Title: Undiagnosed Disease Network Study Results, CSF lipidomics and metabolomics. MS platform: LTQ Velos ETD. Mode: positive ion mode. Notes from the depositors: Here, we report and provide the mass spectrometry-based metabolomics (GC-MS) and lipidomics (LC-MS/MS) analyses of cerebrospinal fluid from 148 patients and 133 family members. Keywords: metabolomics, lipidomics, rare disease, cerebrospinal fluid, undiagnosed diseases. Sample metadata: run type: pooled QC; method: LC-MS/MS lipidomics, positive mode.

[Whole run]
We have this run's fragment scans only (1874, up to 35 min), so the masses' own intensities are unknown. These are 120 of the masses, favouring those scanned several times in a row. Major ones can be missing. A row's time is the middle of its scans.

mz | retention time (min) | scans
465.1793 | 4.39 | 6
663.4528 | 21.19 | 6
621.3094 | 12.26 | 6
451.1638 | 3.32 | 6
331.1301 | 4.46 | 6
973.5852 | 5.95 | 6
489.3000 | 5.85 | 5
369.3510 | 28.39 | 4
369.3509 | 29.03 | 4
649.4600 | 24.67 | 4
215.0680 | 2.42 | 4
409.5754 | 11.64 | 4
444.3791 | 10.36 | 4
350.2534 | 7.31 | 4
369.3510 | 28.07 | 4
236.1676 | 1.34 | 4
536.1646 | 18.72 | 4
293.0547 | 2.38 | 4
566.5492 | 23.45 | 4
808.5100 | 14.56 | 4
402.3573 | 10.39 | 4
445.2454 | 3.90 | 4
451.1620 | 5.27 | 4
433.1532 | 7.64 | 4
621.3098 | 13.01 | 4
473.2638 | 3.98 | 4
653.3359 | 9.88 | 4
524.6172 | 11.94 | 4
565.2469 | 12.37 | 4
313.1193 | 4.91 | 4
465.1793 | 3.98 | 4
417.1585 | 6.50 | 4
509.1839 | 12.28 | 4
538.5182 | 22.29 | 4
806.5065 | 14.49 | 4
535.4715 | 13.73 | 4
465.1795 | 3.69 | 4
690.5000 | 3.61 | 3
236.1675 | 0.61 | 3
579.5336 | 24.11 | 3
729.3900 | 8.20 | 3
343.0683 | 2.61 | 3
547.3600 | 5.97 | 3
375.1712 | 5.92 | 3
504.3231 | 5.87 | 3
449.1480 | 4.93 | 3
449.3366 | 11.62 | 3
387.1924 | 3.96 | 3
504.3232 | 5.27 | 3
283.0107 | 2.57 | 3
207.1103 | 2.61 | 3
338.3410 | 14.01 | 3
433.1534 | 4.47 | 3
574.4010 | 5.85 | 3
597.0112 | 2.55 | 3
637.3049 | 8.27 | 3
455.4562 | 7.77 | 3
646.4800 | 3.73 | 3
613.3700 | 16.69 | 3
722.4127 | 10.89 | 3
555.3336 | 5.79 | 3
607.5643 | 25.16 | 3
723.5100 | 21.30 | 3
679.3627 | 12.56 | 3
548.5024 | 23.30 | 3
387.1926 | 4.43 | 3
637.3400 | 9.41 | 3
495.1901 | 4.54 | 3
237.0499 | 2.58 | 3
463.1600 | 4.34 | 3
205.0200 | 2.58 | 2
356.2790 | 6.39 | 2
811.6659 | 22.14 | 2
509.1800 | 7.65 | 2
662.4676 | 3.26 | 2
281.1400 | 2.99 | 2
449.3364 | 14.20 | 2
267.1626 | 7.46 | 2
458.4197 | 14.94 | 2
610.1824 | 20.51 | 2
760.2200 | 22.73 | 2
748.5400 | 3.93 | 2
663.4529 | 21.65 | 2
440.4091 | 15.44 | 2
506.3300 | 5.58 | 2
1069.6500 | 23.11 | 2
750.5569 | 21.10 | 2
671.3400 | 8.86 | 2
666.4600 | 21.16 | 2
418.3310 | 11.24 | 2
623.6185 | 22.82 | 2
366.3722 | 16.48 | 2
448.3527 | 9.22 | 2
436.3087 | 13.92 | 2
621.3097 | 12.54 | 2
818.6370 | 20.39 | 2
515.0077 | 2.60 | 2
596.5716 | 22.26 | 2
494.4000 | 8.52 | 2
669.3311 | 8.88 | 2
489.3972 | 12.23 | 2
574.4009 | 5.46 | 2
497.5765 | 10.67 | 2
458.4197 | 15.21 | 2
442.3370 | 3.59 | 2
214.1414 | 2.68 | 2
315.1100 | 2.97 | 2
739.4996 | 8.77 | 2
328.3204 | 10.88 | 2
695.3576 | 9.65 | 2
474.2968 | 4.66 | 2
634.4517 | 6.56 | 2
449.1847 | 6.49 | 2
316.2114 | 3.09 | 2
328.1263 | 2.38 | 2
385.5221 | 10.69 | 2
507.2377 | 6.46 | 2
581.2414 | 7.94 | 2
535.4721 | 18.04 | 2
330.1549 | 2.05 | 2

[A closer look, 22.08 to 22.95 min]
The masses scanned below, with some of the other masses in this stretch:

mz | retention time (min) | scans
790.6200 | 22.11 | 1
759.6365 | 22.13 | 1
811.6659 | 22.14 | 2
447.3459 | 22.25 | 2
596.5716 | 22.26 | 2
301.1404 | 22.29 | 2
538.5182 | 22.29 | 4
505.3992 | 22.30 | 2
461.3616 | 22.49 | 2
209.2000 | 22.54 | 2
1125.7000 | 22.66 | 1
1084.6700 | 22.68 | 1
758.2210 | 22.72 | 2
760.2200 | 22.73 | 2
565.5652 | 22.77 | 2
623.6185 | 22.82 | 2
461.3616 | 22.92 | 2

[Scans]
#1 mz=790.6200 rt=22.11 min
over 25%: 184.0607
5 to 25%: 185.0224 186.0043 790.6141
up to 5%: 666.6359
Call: Ion formula probably C47H84NO8+.
Fragment ions:
- 184.0607 C8H10NO4+
- 186.0043 C6H4NO6+
- 790.6141 C47H84NO8+ precursor

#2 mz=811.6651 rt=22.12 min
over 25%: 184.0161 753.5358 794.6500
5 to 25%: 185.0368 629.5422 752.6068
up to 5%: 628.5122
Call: C47H92N2O6P+; most likely C47H91N2O6P as [M+H]+. No structure assigned. (p = 0.73). Class: Sphingolipids. A better scan would help confirm this.
Fragment ions:
- 184.0161 C7H7NO3P+
- 185.0368 C8H10O3P+
- 794.6500 C47H89NO6P+ loss of NH3

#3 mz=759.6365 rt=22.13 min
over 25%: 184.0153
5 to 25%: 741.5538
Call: Tentatively the lipid SM 38:1;O2 (C43H87N2O6P, [M+H]+). (p = 0.63).
Fragment ions:
- 184.0153 C7H7NO3P+

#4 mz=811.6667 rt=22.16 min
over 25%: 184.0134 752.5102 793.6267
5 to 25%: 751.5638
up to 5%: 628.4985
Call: C47H92N2O6P+; most likely C47H91N2O6P as [M+H]+. No structure assigned. (p = 0.75) Class: Sphingolipids. A better scan would help confirm this.

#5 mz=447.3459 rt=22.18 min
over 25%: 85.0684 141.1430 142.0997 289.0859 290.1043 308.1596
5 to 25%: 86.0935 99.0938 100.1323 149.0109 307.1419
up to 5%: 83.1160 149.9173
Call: Ion formula probably C28H47O4+. A better scan would help confirm this. Much of the strong signal is not assigned to this ion.

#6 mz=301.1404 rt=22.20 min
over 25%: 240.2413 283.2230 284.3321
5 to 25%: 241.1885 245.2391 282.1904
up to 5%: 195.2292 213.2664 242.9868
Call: Ion formula probably C16H22NaO4+. A better scan would help confirm this.

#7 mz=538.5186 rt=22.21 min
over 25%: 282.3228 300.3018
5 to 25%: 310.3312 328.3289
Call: Ion formula probably C34H68NO3+. Much of the strong signal is not assigned to this ion.

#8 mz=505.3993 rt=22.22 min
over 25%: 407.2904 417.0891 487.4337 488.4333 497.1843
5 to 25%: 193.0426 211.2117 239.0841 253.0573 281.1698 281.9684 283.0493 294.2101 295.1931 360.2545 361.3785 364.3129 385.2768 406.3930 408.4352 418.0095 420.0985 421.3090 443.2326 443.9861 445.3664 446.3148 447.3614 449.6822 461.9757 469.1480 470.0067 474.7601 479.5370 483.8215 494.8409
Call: Ion formula probably C30H53N2O4+. A better scan would help confirm this.

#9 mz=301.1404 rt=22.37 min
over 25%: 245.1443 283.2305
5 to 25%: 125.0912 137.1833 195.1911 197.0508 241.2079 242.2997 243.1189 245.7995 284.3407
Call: The ion is C16H22NaO4+. Another ion of the same compound would help confirm this.

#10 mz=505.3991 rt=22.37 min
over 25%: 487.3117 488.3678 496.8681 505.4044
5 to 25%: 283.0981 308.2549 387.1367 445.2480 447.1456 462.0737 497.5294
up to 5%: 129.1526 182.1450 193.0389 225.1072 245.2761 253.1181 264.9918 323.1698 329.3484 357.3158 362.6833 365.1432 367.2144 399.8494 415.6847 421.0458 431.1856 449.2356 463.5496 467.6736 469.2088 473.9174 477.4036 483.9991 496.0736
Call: Ion formula probably C30H53N2O4+. A better scan would help confirm this.

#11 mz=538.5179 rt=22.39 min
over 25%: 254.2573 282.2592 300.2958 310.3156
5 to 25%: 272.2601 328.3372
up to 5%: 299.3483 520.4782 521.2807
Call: The ion is C34H68NO3+. A better scan would help confirm this. Much of the strong signal is not assigned to this ion.

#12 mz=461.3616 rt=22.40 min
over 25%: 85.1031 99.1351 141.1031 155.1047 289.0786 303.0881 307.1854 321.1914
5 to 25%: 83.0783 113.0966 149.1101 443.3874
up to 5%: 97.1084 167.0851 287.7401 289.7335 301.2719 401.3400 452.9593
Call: Ion formula probably C29H49O4+. A better scan would help confirm this. Much of the strong signal is not assigned to this ion.

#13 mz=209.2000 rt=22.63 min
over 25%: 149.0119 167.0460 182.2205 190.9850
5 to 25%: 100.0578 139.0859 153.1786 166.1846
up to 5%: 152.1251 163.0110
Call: Ion formula probably C13H25N2+. A better scan would help confirm this. Much of the strong signal is not assigned to this ion.

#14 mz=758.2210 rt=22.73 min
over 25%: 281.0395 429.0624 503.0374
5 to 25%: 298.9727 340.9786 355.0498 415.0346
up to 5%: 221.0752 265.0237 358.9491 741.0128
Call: Reads as siloxane background ion. A better scan would help confirm this. (p = 0.93)

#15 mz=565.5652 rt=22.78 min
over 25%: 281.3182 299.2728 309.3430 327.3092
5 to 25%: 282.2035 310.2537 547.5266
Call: Ion formula probably C36H73N2O2+. A better scan would help confirm this. Much of the strong signal is not assigned to this ion.

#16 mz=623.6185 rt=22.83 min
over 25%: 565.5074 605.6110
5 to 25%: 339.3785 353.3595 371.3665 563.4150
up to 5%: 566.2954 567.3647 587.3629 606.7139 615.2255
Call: Reads as inorganic or metal-containing ion. A better scan would help confirm this. (p = 0.78)

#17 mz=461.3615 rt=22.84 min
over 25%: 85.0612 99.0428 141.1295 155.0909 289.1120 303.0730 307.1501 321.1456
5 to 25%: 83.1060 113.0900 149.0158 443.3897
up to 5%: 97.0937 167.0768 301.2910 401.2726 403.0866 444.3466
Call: Ion formula probably C29H49O4+. A better scan would help confirm this. Much of the strong signal is not assigned to this ion.

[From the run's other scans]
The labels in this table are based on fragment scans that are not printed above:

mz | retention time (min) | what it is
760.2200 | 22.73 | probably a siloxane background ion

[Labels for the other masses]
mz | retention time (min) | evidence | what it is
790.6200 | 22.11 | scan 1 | tentatively C47H84NO8+
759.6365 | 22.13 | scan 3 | tentatively SM 38:1;O2, C43H87N2O6P [M+H]+
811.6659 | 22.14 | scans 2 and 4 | probably C47H91N2O6P [M+H]+
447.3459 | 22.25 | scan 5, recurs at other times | tentatively C28H47O4+ (the spectrum may be mixed) (perhaps background, or a peak's tail)
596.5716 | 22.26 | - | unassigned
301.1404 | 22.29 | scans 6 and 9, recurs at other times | tentatively C16H22NaO4+ (perhaps background, or a peak's tail)
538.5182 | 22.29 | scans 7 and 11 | tentatively C34H68NO3+ (the spectrum may be mixed)
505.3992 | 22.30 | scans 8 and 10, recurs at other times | tentatively C30H53N2O4+ (perhaps background, or a peak's tail)
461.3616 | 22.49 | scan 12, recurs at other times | tentatively C29H49O4+ (the spectrum may be mixed) (perhaps background, or a peak's tail)
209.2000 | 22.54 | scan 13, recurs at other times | tentatively C13H25N2+ (the spectrum may be mixed) (perhaps background, or a peak's tail)
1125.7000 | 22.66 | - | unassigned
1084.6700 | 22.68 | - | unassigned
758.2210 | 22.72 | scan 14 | probably a siloxane background ion
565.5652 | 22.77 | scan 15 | tentatively C36H73N2O2+ (the spectrum may be mixed)
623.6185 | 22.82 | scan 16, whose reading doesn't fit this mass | unassigned
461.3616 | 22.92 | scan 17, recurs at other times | tentatively C29H49O4+ (the spectrum may be mixed) (perhaps background, or a peak's tail)